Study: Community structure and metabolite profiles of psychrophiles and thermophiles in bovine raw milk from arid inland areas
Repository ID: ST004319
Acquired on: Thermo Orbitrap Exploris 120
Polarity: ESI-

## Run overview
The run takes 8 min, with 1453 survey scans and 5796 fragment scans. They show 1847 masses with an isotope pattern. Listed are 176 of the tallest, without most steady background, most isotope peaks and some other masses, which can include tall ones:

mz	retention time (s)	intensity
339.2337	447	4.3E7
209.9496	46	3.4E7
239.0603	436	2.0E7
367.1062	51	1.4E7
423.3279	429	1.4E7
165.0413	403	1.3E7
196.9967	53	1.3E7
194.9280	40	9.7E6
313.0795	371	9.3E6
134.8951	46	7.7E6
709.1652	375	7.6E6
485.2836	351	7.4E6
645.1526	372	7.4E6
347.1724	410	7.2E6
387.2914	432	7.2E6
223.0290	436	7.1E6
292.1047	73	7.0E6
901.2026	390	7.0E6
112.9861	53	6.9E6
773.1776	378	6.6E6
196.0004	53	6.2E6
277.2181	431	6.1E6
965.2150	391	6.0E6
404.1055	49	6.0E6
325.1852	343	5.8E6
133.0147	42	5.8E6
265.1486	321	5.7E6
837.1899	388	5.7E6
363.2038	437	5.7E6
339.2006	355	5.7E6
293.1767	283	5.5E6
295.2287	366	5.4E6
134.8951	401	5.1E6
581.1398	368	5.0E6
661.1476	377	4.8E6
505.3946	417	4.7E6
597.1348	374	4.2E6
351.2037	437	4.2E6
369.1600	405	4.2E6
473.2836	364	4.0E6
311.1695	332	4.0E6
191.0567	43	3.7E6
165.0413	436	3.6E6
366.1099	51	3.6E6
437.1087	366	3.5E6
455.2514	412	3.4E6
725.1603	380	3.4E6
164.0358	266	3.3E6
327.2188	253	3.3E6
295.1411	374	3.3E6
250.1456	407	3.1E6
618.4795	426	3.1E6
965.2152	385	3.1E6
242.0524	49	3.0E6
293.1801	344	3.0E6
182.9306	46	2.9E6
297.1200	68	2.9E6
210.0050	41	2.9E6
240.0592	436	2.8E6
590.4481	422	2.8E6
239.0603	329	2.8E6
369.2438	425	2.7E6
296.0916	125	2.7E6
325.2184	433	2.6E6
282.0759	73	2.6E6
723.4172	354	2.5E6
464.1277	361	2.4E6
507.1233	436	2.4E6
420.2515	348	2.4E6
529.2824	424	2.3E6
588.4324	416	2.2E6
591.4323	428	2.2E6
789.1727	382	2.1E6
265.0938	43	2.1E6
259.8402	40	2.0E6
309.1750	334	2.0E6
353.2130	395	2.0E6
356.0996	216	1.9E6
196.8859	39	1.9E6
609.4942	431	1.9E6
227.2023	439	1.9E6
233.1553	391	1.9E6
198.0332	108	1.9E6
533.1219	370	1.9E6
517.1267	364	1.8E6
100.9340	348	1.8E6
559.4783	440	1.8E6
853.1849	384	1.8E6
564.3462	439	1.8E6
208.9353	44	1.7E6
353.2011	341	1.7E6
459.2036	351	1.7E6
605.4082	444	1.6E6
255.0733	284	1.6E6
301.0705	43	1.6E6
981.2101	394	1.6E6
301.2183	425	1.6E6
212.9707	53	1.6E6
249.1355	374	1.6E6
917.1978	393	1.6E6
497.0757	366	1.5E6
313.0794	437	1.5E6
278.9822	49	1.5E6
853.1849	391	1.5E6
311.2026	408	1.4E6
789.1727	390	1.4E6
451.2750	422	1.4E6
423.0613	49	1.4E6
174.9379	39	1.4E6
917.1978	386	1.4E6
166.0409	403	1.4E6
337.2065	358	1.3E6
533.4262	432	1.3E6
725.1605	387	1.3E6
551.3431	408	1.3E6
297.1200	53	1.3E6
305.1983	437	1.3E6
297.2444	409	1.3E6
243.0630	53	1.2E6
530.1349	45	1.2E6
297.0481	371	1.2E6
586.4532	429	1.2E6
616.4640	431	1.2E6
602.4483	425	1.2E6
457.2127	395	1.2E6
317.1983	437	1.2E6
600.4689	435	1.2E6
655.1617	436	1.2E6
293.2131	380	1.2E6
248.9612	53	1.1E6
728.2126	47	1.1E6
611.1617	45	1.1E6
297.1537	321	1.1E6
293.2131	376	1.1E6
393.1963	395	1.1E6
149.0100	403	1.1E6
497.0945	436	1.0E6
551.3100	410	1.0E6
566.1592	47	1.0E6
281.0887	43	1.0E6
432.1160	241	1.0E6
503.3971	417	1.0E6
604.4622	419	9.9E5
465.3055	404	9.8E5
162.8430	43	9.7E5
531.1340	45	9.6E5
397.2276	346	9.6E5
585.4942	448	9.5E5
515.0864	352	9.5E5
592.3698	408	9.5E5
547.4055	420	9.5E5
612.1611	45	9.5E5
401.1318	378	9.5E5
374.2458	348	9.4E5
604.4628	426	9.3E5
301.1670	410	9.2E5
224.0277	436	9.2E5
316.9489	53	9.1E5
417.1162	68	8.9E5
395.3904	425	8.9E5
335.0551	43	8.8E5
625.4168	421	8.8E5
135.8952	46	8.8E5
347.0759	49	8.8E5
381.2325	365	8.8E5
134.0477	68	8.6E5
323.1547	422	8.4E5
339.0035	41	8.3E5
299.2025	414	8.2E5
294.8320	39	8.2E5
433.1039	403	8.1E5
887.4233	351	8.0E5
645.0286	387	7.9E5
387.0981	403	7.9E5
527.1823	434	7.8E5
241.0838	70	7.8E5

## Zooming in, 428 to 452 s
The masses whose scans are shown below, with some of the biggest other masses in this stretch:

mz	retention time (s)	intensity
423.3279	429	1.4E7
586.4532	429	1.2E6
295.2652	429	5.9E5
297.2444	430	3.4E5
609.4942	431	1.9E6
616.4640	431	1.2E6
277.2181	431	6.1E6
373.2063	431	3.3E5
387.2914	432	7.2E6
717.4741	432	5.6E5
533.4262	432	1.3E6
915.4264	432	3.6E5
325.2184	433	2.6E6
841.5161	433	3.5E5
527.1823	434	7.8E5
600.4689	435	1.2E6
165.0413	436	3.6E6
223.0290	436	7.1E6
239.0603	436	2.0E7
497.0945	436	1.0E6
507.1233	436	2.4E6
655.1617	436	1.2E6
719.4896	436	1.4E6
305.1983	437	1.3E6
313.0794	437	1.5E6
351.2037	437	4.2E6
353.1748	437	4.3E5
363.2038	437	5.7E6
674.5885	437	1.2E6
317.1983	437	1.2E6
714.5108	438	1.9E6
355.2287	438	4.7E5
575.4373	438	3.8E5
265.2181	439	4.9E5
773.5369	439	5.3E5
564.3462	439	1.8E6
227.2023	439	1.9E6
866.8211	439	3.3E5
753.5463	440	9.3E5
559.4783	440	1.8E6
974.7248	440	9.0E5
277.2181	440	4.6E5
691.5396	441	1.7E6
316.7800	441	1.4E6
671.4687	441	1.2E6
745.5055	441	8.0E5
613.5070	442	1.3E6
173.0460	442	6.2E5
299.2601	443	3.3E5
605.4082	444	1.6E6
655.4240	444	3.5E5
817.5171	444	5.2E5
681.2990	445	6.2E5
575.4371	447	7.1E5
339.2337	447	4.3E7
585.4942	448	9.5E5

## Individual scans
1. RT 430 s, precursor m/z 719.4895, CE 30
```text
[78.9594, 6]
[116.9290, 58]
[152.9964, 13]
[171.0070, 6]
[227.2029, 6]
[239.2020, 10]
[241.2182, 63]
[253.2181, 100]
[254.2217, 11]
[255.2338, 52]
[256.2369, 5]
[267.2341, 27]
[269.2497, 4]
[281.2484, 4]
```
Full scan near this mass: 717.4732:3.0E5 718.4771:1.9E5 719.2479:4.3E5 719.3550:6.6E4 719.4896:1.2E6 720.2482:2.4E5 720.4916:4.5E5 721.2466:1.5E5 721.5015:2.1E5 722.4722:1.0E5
Lipid: PG 32:1 (C38H73O10P, [M-H]-). Sum composition; the individual chains are not resolved.
Annotated peaks: 78.9594: O3P- | 152.9964: C3H6O5P- | 171.0070: C3H8O6P- | 227.2029: C14H27O2- | 239.2020: C15H27O2- | 241.2182: C15H29O2- | 253.2181: C16H29O2- | 255.2338: C16H31O2- | 267.2341: C17H31O2- | 269.2497: C17H33O2-

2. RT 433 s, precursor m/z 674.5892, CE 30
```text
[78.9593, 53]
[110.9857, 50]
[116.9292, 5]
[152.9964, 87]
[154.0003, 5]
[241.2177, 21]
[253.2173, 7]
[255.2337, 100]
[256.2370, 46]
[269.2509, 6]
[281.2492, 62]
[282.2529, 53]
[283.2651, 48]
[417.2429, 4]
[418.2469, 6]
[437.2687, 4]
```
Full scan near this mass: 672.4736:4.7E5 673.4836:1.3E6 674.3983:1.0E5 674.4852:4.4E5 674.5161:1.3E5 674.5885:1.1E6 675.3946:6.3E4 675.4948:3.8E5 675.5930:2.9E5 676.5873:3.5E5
Ranked ion formulas (unconfirmed): C40H81ClNO4-, score 0.21. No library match.

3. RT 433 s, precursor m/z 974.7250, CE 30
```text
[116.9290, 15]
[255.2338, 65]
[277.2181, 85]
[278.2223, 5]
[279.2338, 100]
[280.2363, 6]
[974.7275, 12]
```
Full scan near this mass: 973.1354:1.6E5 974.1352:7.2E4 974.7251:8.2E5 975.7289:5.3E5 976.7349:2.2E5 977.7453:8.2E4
C57H101NO9P-; most likely C57H102NO9P as [M-H]-. No structure assigned. Likely class: Glycerophospholipids.
Annotated peaks: 255.2338: C16H31O2- | 277.2181: C18H29O2- | 279.2338: C18H31O2- | 974.7275: C57H101NO9P- (precursor)

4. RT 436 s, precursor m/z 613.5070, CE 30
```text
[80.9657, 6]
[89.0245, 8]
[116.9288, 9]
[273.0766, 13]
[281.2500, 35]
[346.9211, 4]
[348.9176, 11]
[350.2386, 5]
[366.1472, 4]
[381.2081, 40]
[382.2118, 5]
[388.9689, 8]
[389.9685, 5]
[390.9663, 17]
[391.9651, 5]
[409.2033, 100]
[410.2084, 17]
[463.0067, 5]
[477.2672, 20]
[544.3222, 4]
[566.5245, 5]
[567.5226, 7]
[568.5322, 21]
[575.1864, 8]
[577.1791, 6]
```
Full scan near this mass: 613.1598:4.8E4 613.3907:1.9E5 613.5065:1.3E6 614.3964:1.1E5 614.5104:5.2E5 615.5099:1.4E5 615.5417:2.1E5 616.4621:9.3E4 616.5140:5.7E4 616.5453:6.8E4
Ion formula probably C36H69O7-. A better scan would help confirm this.

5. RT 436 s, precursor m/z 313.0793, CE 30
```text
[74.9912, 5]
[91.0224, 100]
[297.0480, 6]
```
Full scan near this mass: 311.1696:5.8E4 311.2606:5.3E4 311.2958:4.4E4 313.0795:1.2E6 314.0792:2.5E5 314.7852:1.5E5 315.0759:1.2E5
Ranked ion formulas (unconfirmed): C14H18ClN2O2S-, score 0.62; C11H21O6S2-, score 0.09. The first would be C14H19ClN2O2S as [M-H]-. Assuming C14H18ClN2O2S-: assigned ions: 297.0480 C13H14ClN2O2S-, 91.0224 C3H7OS-, 74.9912 C2H3OS-. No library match.

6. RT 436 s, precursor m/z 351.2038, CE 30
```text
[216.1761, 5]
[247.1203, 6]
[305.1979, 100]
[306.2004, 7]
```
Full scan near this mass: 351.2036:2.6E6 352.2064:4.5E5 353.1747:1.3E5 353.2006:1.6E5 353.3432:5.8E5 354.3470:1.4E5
The ion is C16H31O8-. A better scan would help confirm this.
Annotated peaks: 247.1203: C11H19O6- | 305.1979: C15H29O6-

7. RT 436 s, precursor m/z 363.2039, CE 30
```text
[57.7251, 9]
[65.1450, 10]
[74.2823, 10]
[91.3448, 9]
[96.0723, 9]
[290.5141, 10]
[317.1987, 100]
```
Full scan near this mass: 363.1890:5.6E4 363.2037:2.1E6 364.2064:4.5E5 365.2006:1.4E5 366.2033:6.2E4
Ion formula probably C17H31O8-. A better scan would help confirm this.
Annotated peaks: 317.1987: C16H29O6-

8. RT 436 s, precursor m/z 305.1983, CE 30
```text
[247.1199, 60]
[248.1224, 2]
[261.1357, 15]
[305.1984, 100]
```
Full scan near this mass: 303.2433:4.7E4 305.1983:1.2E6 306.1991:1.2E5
Appears at about the same time as scan 6, whose fragments include this mass, so it may be a piece broken off in the ion source. Without that clue: C15H29O6-; most likely C15H30O6 as [M-H]-. No structure assigned. Another ion of the same compound would help confirm this.
Annotated peaks: 247.1199: C11H19O6- | 261.1357: C12H21O6- | 305.1984: C15H29O6- (precursor)

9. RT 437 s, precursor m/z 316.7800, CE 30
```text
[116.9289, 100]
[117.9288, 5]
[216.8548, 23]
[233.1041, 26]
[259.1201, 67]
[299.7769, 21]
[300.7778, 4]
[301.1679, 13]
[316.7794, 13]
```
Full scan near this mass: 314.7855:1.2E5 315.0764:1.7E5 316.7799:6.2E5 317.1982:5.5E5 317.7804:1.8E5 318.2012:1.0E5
Likely inorganic or metal-containing ion.

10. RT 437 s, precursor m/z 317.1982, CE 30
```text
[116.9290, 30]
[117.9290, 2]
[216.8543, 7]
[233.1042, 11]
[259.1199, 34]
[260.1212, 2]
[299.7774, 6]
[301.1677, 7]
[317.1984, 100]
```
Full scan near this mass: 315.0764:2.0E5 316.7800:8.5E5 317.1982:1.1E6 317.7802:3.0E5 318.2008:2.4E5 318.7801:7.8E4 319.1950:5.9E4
Comes out with scan 7, and together they fit one molecule, C16H30O6, as [M+HCOO]- there and [M-H]- here. So this ion is probably C16H29O6-.
Annotated peaks: 233.1042: C10H17O6- | 259.1199: C12H19O6- | 301.1677: C15H25O6- | 317.1984: C16H29O6- (precursor)

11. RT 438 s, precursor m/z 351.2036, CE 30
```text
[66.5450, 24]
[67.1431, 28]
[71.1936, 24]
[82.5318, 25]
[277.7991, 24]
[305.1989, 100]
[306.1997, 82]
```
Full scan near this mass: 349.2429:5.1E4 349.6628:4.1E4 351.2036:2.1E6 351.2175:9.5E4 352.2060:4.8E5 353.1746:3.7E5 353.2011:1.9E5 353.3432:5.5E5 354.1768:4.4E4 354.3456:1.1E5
Comes out with scan 8, and together they fit one molecule, C15H30O6, as [M-H]- there and [M+HCOO]- here. The ion is then C16H31O8-.

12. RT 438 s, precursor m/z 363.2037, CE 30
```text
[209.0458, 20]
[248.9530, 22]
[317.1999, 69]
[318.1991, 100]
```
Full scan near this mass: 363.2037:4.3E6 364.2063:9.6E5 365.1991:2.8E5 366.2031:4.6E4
The ion is C17H31O8-. A better scan would help confirm this. Much of the strong signal is not assigned to this ion.

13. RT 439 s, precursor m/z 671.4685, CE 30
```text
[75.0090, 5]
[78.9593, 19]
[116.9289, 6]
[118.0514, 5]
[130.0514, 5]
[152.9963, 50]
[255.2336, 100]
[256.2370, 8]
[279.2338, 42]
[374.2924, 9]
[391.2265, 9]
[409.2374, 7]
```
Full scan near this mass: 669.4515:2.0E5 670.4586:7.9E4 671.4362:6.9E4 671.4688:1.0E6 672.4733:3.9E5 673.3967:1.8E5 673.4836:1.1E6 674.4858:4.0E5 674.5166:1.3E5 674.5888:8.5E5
Lipid: PA 16:0_18:2 (C37H69O8P, [M-H]-). Double-bond positions are not determined.
Annotated peaks: 75.0090: C2H3O3- | 78.9593: O3P- | 152.9963: C3H6O5P- | 255.2336: C16H31O2- | 279.2338: C18H31O2- | 391.2265: C19H36O6P- | 409.2374: C19H38O7P-

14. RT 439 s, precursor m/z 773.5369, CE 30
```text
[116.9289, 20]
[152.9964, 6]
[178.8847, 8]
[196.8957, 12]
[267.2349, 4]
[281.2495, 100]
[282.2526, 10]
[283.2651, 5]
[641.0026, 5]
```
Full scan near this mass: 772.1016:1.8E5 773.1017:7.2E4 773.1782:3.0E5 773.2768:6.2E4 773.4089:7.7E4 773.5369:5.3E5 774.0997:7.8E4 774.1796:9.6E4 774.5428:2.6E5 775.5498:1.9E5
The ion is C42H78O10P-. Likely class: Glycerophospholipids.
Annotated peaks: 152.9964: C3H6O5P- | 281.2495: C18H33O2- | 283.2651: C18H35O2-

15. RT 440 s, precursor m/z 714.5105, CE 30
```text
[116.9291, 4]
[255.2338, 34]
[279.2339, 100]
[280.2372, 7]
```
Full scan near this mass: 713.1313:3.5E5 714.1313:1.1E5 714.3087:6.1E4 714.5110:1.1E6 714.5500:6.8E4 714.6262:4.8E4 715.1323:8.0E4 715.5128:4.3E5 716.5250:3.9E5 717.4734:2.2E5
[M-H]- of PE 16:0_18:2, C39H74NO8P (rule-based lipid annotation). Chain lengths come from the fragments; sn-positions and double-bond positions are open.
Annotated peaks: 255.2338: C16H31O2- | 279.2339: C18H31O2-

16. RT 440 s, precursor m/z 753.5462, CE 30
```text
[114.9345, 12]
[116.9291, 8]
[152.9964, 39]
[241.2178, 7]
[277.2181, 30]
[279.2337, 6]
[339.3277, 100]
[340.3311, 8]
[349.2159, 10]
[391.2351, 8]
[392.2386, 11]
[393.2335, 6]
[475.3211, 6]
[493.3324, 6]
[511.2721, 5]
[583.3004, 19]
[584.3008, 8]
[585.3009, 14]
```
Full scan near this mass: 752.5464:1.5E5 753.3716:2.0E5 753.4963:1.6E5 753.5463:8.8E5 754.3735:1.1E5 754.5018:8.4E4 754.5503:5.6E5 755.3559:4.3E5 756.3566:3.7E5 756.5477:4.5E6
Level 3: PA 18:3_22:0 | C43H79O8P | [M-H]-.
Annotated peaks: 152.9964: C3H6O5P- | 241.2178: C15H29O2- | 277.2181: C18H29O2- | 279.2337: C18H31O2- | 339.3277: C22H43O2- | 349.2159: C17H34O5P- | 475.3211: C25H48O6P- | 493.3324: C25H50O7P-

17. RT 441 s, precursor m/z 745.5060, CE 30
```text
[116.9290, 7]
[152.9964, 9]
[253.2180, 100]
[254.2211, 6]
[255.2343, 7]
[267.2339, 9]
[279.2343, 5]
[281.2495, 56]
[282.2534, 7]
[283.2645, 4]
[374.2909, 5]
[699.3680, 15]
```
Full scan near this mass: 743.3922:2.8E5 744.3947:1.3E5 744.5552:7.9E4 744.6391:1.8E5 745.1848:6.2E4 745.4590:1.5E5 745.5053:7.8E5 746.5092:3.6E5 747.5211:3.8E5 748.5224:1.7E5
PG 16:1_18:1, C40H75O10P, [M-H]-; phosphatidylglycerol (or its isomer BMP) by its class-specific fragments.
Annotated peaks: 152.9964: C3H6O5P- | 253.2180: C16H29O2- | 255.2343: C16H31O2- | 267.2339: C17H31O2- | 279.2343: C18H31O2- | 281.2495: C18H33O2- | 283.2645: C18H35O2-

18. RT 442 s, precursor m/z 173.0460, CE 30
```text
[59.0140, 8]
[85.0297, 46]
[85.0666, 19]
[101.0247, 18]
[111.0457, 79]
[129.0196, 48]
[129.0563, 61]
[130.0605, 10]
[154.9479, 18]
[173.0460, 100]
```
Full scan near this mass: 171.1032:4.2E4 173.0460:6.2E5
C7H9O5-; most likely C7H10O5 as [M-H]-. No structure assigned.
Possible structures for C7H10O5 [M-H]- (probability): 2-Oxoheptanedioic acid, O=C(O)CCCCC(=O)C(=O)O, p=30% | C=C(C(=O)O)C(O)CCC(=O)O (in silico), p=5% | 2-(2-oxoethyl)pentanedioic acid, O=CCC(CCC(=O)O)C(=O)O, p=4% | O=C(O)CCC1OC(=O)CC1O (in silico), p=3% | not listed, p=58%
Annotated peaks: 59.0140: C2H3O2- | 85.0297: C4H5O2- | 85.0666: C5H9O- | 101.0247: C4H5O3- | 111.0457: C6H7O2- | 129.0196: C5H5O4- | 129.0563: C6H9O3- | 173.0460: C7H9O5- (precursor)

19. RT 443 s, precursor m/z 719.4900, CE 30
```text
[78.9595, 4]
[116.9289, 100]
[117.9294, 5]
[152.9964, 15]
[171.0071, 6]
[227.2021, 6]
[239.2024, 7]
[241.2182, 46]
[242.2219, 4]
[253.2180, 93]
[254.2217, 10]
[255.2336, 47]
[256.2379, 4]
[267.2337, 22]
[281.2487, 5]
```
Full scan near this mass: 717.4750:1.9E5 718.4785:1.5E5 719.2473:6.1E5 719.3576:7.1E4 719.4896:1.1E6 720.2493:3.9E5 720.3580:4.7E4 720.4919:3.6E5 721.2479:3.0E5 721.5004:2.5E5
PG 32:1, C38H73O10P, [M-H]-; phosphatidylglycerol (or its isomer BMP) by its class-specific fragments. Sum composition; the individual chains are not resolved.
Annotated peaks: 78.9595: O3P- | 152.9964: C3H6O5P- | 171.0071: C3H8O6P- | 227.2021: C14H27O2- | 239.2024: C15H27O2- | 241.2182: C15H29O2- | 253.2180: C16H29O2- | 255.2336: C16H31O2- | 267.2337: C17H31O2- | 281.2487: C18H33O2-

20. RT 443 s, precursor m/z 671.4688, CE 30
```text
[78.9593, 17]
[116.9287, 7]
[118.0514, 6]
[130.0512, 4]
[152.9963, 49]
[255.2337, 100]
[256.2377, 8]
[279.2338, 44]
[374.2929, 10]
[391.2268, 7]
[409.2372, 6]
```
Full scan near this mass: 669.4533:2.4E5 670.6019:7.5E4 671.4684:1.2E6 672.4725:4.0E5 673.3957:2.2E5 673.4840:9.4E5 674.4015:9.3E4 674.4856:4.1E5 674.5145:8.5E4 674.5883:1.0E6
Level 3: PA 16:0_18:2 | C37H69O8P | [M-H]-. Chain lengths come from the fragments; sn-positions and double-bond positions are open.
Annotated peaks: 78.9593: O3P- | 152.9963: C3H6O5P- | 255.2337: C16H31O2- | 279.2338: C18H31O2- | 391.2268: C19H36O6P- | 409.2372: C19H38O7P-

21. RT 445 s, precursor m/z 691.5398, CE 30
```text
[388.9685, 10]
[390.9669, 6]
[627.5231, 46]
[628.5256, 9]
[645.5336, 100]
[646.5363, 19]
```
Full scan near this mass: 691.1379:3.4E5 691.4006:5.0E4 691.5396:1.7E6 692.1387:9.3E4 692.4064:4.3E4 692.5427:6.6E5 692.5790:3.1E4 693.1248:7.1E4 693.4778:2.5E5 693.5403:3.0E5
Likely inorganic or metal-containing ion.

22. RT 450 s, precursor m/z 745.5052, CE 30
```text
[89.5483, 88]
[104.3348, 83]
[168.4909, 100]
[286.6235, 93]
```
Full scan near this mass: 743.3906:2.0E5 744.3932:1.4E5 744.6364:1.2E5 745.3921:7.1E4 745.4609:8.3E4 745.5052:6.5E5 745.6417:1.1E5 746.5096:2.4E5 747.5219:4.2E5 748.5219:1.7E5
The ion is C40H74O10P-. A better scan would help confirm this. Much of the strong signal is not assigned to this ion.

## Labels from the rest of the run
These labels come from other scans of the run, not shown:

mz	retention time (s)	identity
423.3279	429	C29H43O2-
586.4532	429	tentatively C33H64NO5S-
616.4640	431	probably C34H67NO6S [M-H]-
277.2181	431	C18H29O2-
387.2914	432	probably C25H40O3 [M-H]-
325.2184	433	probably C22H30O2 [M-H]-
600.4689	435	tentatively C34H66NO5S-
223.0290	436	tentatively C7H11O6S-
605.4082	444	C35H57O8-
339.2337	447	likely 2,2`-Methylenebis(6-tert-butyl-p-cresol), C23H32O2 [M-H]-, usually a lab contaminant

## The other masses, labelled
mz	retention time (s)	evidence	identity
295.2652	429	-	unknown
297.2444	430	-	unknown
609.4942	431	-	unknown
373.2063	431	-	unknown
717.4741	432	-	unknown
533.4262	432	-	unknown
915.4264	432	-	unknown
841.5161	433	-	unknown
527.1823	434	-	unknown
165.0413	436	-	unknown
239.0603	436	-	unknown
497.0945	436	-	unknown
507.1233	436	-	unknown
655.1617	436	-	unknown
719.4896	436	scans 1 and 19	PG 32:1 or its isomer BMP, C38H73O10P [M-H]-
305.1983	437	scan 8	probably C15H30O6 [M-H]-
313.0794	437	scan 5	unknown
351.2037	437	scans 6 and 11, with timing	probably [M+HCOO]- of the molecule that gives 305.1983 (C15H30O6)
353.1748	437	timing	probably [M+Cl]- of the molecule that gives 363.2038 (tentatively C16H30O6)
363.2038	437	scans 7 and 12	tentatively C17H31O8-, which with 317.1983 and 353.1748 fits [M+HCOO]- of C16H30O6
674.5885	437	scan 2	unknown
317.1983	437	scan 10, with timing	probably [M-H]- of the molecule that gives 363.2038 (tentatively C16H30O6)
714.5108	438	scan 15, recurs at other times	PE 16:0_18:2, C39H74NO8P [M-H]- (perhaps background, or a peak's tail)
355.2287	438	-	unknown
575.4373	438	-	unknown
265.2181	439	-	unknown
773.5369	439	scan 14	C42H78O10P-
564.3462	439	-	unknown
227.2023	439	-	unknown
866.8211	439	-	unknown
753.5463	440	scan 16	PA 18:3_22:0, C43H79O8P [M-H]-
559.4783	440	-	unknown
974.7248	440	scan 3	probably C57H102NO9P [M-H]-
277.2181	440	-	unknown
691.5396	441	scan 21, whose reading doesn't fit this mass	unknown
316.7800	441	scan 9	probably an inorganic or metal-containing ion
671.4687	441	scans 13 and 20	PA 16:0_18:2, C37H69O8P [M-H]-
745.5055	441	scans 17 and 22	PG 16:1_18:1 or its isomer BMP, C40H75O10P [M-H]-
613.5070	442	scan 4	tentatively C36H69O7-
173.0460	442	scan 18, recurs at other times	probably C7H10O5 [M-H]- (perhaps background, or a peak's tail)
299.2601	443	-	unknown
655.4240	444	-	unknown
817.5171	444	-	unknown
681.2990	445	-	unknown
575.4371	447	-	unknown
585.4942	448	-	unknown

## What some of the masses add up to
- At 437 s, 2 masses probably come from one molecule, C15H30O6: 305.1983 [M-H]- and 351.2037 [M+HCOO]-.
- At 437 s, 3 masses probably come from one molecule, C16H30O6: 363.2038 [M+HCOO]-, 317.1983 [M-H]- and 353.1748 [M+Cl]-.